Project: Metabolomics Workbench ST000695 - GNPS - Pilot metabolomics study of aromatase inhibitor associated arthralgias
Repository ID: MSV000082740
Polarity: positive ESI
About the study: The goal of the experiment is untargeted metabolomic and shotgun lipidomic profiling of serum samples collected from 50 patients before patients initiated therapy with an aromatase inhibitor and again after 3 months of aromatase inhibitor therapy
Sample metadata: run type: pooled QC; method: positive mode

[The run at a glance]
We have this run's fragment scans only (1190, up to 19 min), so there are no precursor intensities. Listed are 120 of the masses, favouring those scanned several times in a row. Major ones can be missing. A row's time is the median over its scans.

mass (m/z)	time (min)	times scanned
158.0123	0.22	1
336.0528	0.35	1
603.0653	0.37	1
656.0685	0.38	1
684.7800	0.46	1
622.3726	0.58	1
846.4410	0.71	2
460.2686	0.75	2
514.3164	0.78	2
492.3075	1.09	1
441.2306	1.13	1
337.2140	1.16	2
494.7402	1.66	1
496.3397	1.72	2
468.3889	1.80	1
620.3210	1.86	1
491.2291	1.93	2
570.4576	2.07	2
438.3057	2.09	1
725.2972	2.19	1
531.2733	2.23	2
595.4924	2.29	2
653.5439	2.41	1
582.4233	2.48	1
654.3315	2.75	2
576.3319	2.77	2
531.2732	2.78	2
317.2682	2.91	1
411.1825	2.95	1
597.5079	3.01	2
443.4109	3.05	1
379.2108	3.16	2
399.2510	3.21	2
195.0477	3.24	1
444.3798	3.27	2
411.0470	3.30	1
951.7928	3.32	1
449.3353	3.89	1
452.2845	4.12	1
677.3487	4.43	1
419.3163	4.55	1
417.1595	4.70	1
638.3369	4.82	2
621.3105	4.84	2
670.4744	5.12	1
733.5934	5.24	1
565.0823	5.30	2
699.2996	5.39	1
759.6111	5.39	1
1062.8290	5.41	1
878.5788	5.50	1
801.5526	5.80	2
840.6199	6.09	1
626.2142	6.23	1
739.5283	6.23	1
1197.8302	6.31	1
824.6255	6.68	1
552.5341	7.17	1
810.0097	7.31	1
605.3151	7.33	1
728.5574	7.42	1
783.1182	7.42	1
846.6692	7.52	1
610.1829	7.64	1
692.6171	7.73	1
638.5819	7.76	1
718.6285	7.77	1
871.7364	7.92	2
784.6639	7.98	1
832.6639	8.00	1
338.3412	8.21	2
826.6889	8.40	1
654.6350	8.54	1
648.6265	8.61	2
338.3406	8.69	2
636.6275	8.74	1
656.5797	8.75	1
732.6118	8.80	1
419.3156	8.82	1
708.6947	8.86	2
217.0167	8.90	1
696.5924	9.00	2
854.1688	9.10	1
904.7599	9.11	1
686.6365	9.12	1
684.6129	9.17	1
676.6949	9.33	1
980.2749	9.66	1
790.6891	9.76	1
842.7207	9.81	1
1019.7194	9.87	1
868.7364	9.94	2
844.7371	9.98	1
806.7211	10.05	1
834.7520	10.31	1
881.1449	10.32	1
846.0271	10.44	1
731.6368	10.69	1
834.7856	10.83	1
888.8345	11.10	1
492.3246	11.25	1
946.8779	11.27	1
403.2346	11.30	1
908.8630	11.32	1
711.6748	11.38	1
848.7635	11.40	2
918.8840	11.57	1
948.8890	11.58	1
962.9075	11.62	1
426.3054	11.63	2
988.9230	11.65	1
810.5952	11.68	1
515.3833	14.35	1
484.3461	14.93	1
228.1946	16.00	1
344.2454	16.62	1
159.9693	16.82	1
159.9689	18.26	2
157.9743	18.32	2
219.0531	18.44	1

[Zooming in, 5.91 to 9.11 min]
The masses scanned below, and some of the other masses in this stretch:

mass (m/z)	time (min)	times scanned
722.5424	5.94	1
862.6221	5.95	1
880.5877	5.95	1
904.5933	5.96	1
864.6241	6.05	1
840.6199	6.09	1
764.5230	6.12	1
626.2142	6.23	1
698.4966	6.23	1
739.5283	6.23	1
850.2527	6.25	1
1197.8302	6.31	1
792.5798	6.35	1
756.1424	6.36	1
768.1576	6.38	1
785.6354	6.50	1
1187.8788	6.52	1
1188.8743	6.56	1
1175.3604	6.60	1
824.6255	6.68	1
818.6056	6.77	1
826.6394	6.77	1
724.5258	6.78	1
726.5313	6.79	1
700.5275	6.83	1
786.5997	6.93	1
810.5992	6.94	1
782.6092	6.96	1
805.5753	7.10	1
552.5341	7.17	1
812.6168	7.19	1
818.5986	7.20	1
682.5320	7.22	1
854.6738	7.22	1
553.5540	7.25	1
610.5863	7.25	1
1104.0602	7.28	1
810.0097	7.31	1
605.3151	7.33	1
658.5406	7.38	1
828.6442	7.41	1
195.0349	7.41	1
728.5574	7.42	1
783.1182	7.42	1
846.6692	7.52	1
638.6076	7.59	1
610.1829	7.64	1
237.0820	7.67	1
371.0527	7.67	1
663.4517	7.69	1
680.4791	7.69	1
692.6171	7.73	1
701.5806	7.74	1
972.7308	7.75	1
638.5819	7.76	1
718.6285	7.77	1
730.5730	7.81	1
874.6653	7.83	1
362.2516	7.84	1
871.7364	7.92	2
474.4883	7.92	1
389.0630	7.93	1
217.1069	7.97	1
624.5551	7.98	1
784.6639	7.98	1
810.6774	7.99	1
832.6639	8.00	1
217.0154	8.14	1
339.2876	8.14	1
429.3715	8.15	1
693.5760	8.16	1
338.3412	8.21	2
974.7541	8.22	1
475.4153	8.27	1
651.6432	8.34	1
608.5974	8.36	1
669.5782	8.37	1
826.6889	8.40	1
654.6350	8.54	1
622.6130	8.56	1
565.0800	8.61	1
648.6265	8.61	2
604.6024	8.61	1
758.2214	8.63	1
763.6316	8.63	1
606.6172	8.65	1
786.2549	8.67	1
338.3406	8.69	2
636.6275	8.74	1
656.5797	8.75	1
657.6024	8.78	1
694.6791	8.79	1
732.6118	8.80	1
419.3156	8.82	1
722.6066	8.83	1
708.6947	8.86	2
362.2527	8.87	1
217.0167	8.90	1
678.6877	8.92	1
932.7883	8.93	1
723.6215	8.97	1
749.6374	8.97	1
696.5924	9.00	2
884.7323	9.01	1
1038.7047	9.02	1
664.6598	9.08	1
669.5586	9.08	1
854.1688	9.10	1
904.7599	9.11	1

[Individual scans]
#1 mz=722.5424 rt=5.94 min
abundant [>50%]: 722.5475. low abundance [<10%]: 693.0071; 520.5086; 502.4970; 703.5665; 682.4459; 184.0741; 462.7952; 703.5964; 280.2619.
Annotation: Ion formula probably C40H78NNaO6P+. Another ion of the same compound would help confirm this.

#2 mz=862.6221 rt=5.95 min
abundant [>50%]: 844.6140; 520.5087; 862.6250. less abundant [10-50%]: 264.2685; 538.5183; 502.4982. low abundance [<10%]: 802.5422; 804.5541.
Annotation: A weak lead: Hex2Cer 34:1;O2, C46H87NO13, [M+H]+.
Peak assignments:
- 264.2685 C18H34N+
- 502.4982 C34H64NO+
- 520.5087 C34H66NO2+
- 538.5183 C34H68NO3+
- 844.6140 C46H86NO12+ (H2O lost)
- 862.6250 C46H88NO13+ (precursor)

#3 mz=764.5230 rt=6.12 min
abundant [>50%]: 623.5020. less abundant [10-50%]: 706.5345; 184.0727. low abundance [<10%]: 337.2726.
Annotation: Composition C43H75NO8P+; not identified further.

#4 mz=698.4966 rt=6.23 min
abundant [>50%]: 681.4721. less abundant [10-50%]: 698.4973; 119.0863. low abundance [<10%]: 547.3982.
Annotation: Ion formula probably C42H68NO7+.
Ranked candidates for C42H64O7 [M+NH4]+:
- 14% CCCCCCCCCCCCCCCCCC(=O)OCC(O)C1OC(c2ccc(C)c(C)c2)OC2COC(c3ccc(C)c(C)c3)OC21
- 86% something else
Peak assignments:
- 119.0863 C9H11+
- 547.3982 C33H55O6+ (C9H13NO lost)
- 681.4721 C42H65O7+ (NH3 lost)
- 698.4973 C42H68NO7+ (precursor)

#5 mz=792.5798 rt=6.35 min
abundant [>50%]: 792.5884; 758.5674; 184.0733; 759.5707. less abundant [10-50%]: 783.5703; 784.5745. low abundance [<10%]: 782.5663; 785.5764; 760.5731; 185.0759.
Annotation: Ion formula probably C46H81NO7P+. What was isolated is the M+2 isotope of that ion.

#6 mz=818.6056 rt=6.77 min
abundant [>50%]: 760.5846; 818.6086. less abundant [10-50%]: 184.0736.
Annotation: Composition C48H85NO7P+; not identified further. A better scan would help confirm this.

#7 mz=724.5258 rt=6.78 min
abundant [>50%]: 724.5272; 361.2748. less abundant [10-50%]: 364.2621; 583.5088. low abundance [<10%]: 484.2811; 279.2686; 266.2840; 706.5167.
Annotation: A weak lead: PE O-36:5, C41H74NO7P, [M+H]+.
Peak assignments:
- 266.2840 C18H36N+
- 279.2686 C19H35O+
- 361.2748 C23H37O3+
- 484.2811 C25H43NO6P+
- 583.5088 C39H67O3+ (C2H8NO4P lost)
- 706.5167 C41H73NO6P+ (H2O lost)
- 724.5272 C41H75NO7P+ (precursor)

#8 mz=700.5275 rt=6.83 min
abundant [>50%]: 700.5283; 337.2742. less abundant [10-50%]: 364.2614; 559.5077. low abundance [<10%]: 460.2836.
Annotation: A weak lead: PE O-34:3, C39H74NO7P, [M+H]+.
Peak assignments:
- 337.2742 C21H37O3+
- 364.2614 C18H39NO4P+
- 460.2836 C23H43NO6P+
- 559.5077 C37H67O3+ (C2H8NO4P lost)
- 700.5283 C39H75NO7P+ (precursor)

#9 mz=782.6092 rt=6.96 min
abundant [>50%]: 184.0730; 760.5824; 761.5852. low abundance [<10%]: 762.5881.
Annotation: Ion formula probably C45H85NO7P+.

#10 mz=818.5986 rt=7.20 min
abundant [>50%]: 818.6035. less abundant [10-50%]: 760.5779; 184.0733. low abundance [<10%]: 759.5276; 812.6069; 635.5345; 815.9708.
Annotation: Likely the lipid PC O-40:7 (C48H84NO7P, [M+H]+).
Peak assignments:
- 184.0733 C5H15NO4P+
- 760.5779 C46H81O6P+•
- 818.6035 C48H85NO7P+ (precursor)

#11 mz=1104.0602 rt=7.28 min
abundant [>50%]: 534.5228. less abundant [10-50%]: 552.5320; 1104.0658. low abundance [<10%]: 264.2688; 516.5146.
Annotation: Ion formula probably C70H139N2O6+. Some main peaks are unassigned, so the spectrum may be mixed.

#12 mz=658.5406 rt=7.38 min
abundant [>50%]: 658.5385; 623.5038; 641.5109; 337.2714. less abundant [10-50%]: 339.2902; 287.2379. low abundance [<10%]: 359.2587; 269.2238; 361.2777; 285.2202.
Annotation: Ion formula probably C41H72NO5+.
Peak assignments:
- 285.2202 C20H29O+
- 287.2379 C20H31O+
- 339.2902 C21H39O3+
- 359.2587 C23H35O3+
- 623.5038 C41H67O4+ (H2O + NH3 lost)
- 641.5109 C41H69O5+ (NH3 lost)
- 658.5385 C41H72NO5+ (precursor)

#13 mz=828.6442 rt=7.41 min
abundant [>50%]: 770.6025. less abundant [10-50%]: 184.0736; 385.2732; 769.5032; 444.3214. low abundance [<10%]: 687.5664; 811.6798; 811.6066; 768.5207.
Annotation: Ion formula probably C47H91NO8P+.
Peak assignments:
- 184.0736 C5H15NO4P+
- 444.3214 C24H47NO4P+
- 687.5664 C40H80O6P+ (C7H11NO2 lost)
- 770.6025 C44H85NO7P+ (C3H6O lost)

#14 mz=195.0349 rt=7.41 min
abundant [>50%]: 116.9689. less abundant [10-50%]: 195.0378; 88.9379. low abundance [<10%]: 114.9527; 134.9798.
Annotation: Likely inorganic or metal-containing ion.

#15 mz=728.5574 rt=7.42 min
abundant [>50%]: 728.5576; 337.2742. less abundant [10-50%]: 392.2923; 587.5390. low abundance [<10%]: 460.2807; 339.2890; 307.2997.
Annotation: A weak lead: PE O-36:3, C41H78NO7P, [M+H]+.
Peak assignments:
- 307.2997 C21H39O+
- 337.2742 C21H37O3+
- 339.2890 C21H39O3+
- 392.2923 C20H43NO4P+
- 460.2807 C23H43NO6P+
- 587.5390 C39H71O3+ (C2H8NO4P lost)
- 728.5576 C41H79NO7P+ (precursor)

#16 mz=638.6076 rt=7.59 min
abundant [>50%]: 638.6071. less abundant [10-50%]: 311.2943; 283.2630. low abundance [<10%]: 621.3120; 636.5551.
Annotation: Ion formula probably C40H80NO4+.
Peak assignments:
- 283.2630 C18H35O2+
- 311.2943 C20H39O2+
- 638.6071 C40H80NO4+ (precursor)

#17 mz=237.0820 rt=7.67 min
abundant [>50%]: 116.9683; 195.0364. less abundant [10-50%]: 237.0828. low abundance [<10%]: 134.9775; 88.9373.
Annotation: Likely inorganic or metal-containing ion.

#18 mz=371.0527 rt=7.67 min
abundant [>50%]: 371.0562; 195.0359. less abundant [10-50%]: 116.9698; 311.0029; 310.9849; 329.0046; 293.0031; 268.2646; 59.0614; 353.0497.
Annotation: Likely metal adduct ion. A better scan would help confirm this.

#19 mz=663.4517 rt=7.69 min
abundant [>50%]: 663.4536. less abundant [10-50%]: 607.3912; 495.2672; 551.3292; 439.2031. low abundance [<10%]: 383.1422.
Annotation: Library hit: Tris(2,4-di-tert-butylphenyl)phosphate; C42H63O4P; [M+H]+; CC(C)(C)c1ccc(OP(=O)(Oc2ccc(C(C)(C)C)cc2C(C)(C)C)Oc2ccc(C(C)(C)C)cc2C(C)(C)C)c(C(C)(C)C)c1.
Peak assignments:
- 383.1422 C22H24O4P+
- 439.2031 C26H32O4P+
- 495.2672 C30H40O4P+ (C12H24 lost)
- 551.3292 C34H48O4P+ (C8H16 lost)
- 607.3912 C38H56O4P+ (C4H8 lost)
- 663.4536 C42H64O4P+ (precursor)

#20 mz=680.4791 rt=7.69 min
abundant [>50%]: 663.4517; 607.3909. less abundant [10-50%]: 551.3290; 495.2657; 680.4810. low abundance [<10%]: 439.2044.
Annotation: Elutes with scan 19, and together they fit one molecule, C42H63O4P, as [M+H]+ there and [M+NH4]+ here. Likely Tris(2,4-di-tert-butylphenyl)phosphate, CC(C)(C)c1ccc(OP(=O)(Oc2ccc(C(C)(C)C)cc2C(C)(C)C)Oc2ccc(C(C)(C)C)cc2C(C)(C)C)c(C(C)(C)C)c1 or a close isomer (C42H63O4P, [M+NH4]+).
Ranked candidates for C42H63O4P [M+NH4]+:
- 36% Tris(2,4-di-tert-butylphenyl)phosphate, CC(C)(C)c1ccc(OP(=O)(Oc2ccc(C(C)(C)C)cc2C(C)(C)C)Oc2ccc(C(C)(C)C)cc2C(C)(C)C)c(C(C)(C)C)c1
- 4% tris(3,5-ditert-butylphenyl) phosphate, CC(C)(C)c1cc(OP(=O)(Oc2cc(C(C)(C)C)cc(C(C)(C)C)c2)Oc2cc(C(C)(C)C)cc(C(C)(C)C)c2)cc(C(C)(C)C)c1
- 60% something else
Peak assignments:
- 439.2044 C26H32O4P+
- 495.2657 C30H40O4P+ (C12H27N lost)
- 551.3290 C34H48O4P+ (C8H19N lost)
- 607.3909 C38H56O4P+ (C4H11N lost)
- 663.4517 C42H64O4P+ (NH3 lost)
- 680.4810 C42H67NO4P+ (precursor)

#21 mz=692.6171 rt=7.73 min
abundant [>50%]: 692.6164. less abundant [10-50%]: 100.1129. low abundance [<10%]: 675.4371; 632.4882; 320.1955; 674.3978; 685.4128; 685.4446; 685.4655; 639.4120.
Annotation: Ion formula probably C43H82NO5+.

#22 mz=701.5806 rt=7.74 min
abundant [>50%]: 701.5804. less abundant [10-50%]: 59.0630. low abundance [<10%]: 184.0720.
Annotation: Composition C43H77N2O5+; not identified further. Another ion of the same compound would help confirm this.

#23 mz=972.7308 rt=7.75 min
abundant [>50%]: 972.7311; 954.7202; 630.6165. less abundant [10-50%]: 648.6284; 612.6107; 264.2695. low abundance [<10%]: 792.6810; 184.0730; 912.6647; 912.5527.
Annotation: A weak lead: Hex2Cer 42:2;O2, C54H101NO13, [M+H]+.
Peak assignments:
- 264.2695 C18H34N+
- 612.6107 C42H78NO+
- 630.6165 C42H80NO2+
- 648.6284 C42H82NO3+
- 954.7202 C54H100NO12+ (H2O lost)
- 972.7311 C54H102NO13+ (precursor)

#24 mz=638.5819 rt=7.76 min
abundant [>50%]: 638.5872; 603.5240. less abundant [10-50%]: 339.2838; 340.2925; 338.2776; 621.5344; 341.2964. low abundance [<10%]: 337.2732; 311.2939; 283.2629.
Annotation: Ion formula probably C40H77O5+. What was isolated is the M+1 isotope of that ion.

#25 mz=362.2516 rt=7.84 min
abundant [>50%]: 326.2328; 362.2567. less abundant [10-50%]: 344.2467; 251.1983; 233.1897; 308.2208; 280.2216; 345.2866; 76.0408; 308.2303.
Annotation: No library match. Tentative formulas, best first: C18H36NO6+, score 0.09. Neutral losses: 2 H2O to 326.2328, 3 H2O to 308.2208.

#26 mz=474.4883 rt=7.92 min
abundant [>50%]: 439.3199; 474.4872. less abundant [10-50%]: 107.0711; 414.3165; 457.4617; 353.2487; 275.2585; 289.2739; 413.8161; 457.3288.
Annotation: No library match. No confident formula. Neutral losses: NH3 to 457.4617. Small ions: 107.0711 C4H11O3+.

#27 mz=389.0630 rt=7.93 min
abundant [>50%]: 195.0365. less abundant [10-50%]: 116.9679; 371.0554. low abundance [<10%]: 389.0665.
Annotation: Possibly a dimer of the ion at 195.0365. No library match. No confident formula.

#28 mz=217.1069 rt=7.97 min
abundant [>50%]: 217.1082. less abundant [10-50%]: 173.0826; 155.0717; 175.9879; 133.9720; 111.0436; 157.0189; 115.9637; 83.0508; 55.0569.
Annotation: Ion formula probably C10H17O5+. This spectrum alone may not be enough to confirm it.

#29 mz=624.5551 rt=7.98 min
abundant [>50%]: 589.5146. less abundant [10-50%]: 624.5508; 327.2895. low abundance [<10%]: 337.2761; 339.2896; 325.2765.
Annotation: Composition C38H74NO5+; not identified further. A better scan would help confirm this.

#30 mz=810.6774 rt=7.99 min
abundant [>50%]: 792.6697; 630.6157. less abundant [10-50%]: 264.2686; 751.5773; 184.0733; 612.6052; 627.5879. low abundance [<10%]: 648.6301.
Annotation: A weak lead: HexCer 42:2;O2, C48H91NO8, [M+H]+.
Peak assignments:
- 264.2686 C18H34N+
- 630.6157 C42H80NO2+ (C6H12O6 lost)
- 648.6301 C42H82NO3+ (C6H10O5 lost)
- 792.6697 C48H90NO7+ (H2O lost)

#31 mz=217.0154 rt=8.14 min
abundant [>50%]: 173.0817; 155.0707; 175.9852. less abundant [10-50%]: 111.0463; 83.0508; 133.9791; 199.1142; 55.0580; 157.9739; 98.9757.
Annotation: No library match. No confident formula.

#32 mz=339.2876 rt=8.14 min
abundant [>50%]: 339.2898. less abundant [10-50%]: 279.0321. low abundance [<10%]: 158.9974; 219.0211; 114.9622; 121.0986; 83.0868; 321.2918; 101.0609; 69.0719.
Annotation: Composition C21H39O3+; not identified further. Possibly formed in the source.

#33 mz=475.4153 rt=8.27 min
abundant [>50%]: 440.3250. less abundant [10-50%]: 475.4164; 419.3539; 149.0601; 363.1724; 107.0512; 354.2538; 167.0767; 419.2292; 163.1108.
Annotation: Composition C31H55O3+; not identified further. A better scan would help confirm this.

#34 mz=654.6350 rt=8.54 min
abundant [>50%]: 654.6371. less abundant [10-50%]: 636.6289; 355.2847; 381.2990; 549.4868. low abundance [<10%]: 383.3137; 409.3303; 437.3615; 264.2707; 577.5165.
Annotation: Ion formula probably C41H84NO4+. A better scan would help confirm this.

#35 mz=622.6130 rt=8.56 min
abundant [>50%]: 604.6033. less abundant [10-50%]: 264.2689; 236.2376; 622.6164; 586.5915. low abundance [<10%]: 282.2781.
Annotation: Cer 40:1;O2, C40H79NO3, [M+H]+; ceramide by its class-specific fragments. Sum composition; the individual chains are not resolved.
Peak assignments:
- 236.2376 C16H30N+
- 264.2689 C18H34N+
- 282.2781 C18H36NO+
- 586.5915 C40H76NO+ (2 H2O lost)
- 604.6033 C40H78NO2+ (H2O lost)
- 622.6164 C40H80NO3+ (precursor)

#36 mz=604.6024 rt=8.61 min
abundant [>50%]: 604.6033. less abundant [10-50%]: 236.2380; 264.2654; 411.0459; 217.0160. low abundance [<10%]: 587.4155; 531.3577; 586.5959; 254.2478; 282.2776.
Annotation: Appears at about the same time as scan 35, and the two masses fit one molecule, C40H79NO3, as [M+H]+ there and [M+H-H2O]+ here. That would make the ion C40H78NO2+.

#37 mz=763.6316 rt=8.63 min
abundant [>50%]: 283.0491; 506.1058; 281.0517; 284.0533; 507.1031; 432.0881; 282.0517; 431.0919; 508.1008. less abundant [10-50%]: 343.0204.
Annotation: Ion formula probably C42H88N2O7P+.

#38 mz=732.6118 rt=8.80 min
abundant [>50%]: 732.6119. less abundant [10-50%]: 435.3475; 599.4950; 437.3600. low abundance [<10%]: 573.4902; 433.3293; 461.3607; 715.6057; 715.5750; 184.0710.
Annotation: Ion formula probably C45H82NO6+. A better scan would help confirm this.

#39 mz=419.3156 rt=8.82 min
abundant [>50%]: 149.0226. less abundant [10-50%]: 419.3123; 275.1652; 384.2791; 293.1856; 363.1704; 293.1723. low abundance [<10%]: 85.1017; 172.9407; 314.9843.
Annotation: Composition C26H43O4+; not identified further. A better scan would help confirm this.
Ranked candidates for C26H42O4 [M+H]+:
- 21% Diisononyl phthalate, CC(C)CCCCCCOC(=O)c1ccccc1C(=O)OCCCCCCC(C)C
- 4% Octyl decyl phthalate, CCCCCCCCCCOC(=O)c1ccccc1C(=O)OCCCCCCCC
- 75% something else
Peak assignments:
- 85.1017 C6H13+
- 149.0226 C8H5O3+
- 275.1652 C17H23O3+ (C9H20O lost)
- 419.3123 C26H43O4+ (precursor)

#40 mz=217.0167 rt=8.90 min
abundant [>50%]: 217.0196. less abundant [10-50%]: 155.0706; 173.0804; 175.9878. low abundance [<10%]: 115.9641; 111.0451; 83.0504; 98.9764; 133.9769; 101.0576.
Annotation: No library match. No confident formula. Small ions: 111.0451 C6H7O2+.

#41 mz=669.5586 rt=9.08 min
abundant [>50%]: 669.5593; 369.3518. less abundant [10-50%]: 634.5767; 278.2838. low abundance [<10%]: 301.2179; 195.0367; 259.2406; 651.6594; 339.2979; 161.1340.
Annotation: C47H73O2+; most likely C47H72O2 as [M+H]+. No structure assigned. A better scan would help confirm this.
Ranked candidates for C47H72O2 [M+H]+:
- 18% CC(C=CC1=C(C)CCCC1(C)C)=CC=CC(C)=CC(=O)OC1CCC2(C)C(=CCC3C2CCC2(C)C(C(C)CCCC(C)C)CCC32)C1
- 8% CC(C=CC1=C(C)CCCC1(C)C)=CC=CC(C)=CC(=O)OC1CCC2(C)C(=CCC3C4CC(C(C)CCCC(C)C)CC4(C)CCC32)C1
- 74% something else
Peak assignments:
- 301.2179 C20H29O2+
- 369.3518 C27H45+
- 669.5593 C47H73O2+ (precursor)

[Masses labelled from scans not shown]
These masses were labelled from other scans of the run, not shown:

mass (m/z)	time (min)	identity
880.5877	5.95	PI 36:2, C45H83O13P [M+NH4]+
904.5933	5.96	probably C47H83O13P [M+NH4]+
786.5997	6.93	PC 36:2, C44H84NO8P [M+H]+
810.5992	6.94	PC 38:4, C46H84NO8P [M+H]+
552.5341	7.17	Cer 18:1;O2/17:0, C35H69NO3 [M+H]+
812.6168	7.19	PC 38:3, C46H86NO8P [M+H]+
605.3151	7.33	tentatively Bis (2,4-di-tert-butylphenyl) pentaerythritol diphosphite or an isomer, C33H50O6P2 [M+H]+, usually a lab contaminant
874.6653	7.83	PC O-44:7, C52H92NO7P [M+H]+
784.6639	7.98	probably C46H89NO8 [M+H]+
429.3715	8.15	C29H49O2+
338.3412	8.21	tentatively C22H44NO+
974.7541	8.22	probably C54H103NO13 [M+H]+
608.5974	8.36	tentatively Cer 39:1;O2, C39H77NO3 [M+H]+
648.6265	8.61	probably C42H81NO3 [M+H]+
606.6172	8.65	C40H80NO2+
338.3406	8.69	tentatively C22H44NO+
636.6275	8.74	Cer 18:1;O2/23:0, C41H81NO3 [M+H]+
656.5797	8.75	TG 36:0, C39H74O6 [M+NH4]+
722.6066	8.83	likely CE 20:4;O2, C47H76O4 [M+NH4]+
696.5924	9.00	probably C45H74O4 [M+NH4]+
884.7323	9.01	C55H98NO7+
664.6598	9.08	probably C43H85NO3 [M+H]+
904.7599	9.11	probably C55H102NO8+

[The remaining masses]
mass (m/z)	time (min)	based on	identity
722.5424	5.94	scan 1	tentatively C40H78NNaO6P+
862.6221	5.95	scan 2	tentatively Hex2Cer 34:1;O2, C46H87NO13 [M+H]+
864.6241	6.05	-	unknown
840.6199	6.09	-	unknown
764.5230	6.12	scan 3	probably C43H75NO8P+
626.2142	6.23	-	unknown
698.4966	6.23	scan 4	tentatively C42H68NO7+
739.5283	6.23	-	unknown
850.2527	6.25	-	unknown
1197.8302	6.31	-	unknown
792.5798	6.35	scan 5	perhaps an isotope peak of C46H81NO7P+
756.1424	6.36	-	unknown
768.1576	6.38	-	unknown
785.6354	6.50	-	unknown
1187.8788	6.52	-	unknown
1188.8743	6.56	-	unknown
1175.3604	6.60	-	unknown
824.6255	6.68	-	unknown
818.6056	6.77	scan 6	probably C48H85NO7P+
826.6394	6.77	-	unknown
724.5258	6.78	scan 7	tentatively PE O-36:5, C41H74NO7P [M+H]+
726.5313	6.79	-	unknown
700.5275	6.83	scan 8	tentatively PE O-34:3, C39H74NO7P [M+H]+
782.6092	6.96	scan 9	tentatively C45H85NO7P+
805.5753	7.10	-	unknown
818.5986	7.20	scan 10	likely PC O-40:7, C48H84NO7P [M+H]+
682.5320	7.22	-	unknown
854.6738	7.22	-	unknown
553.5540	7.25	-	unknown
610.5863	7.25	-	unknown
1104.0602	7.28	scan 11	tentatively C70H139N2O6+ (the spectrum may be mixed)
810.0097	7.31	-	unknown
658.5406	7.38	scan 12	tentatively C41H72NO5+
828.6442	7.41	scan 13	tentatively C47H91NO8P+
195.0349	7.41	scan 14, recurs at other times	probably an inorganic or metal-containing ion (perhaps background, or a peak's tail)
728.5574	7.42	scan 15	tentatively PE O-36:3, C41H78NO7P [M+H]+
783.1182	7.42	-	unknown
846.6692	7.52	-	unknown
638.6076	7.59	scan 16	tentatively C40H80NO4+
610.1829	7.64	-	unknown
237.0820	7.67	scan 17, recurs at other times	probably an inorganic or metal-containing ion (perhaps background, or a peak's tail)
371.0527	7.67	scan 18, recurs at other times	probably a metal adduct ion (perhaps background, or a peak's tail)
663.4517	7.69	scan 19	putatively Tris(2,4-di-tert-butylphenyl)phosphate, C42H63O4P [M+H]+, usually a lab contaminant
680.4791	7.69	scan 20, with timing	probably [M+NH4]+ of the molecule that gives 663.4517 (putatively Tris(2,4-di-tert-butylphenyl)phosphate), usually a lab contaminant
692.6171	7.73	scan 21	tentatively C43H82NO5+
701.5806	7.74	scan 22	probably C43H77N2O5+
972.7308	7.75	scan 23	tentatively Hex2Cer 42:2;O2, C54H101NO13 [M+H]+
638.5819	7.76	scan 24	perhaps an isotope peak of C40H77O5+
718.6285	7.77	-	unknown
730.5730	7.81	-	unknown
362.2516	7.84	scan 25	unknown
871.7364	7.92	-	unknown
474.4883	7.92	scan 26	unknown
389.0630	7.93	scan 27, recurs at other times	unknown (perhaps background, or a peak's tail)
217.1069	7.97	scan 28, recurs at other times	tentatively C10H17O5+ (perhaps background, or a peak's tail)
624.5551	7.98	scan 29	probably C38H74NO5+
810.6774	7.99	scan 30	tentatively HexCer 42:2;O2, C48H91NO8 [M+H]+
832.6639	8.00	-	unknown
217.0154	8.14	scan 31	unknown
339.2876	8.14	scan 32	probably C21H39O3+
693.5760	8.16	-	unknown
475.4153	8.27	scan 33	probably C31H55O3+
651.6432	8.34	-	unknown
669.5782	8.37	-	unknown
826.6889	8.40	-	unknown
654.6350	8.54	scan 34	tentatively C41H84NO4+
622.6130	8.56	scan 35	Cer 40:1;O2, C40H79NO3 [M+H]+
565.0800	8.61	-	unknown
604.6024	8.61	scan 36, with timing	probably [M+H-H2O]+ of the molecule that gives 622.6130 (Cer 40:1;O2)
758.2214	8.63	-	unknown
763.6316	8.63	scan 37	tentatively C42H88N2O7P+
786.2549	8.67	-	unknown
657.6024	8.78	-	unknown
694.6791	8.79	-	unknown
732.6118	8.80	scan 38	tentatively C45H82NO6+
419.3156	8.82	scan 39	probably C26H43O4+
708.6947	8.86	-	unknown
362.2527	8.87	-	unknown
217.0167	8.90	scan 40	unknown
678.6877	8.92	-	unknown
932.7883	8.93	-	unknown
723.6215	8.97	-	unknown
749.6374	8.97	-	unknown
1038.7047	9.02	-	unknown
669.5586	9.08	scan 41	probably C47H72O2 [M+H]+
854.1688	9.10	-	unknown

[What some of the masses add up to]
- At 7.69 min, 2 masses probably come from one molecule, putatively Tris(2,4-di-tert-butylphenyl)phosphate (C42H63O4P), usually a lab contaminant: 663.4517 [M+H]+ and 680.4791 [M+NH4]+.
- At 8.56 min, 2 masses probably come from one molecule, Cer 40:1;O2 (C40H79NO3): 622.6130 [M+H]+ and 604.6024 [M+H-H2O]+.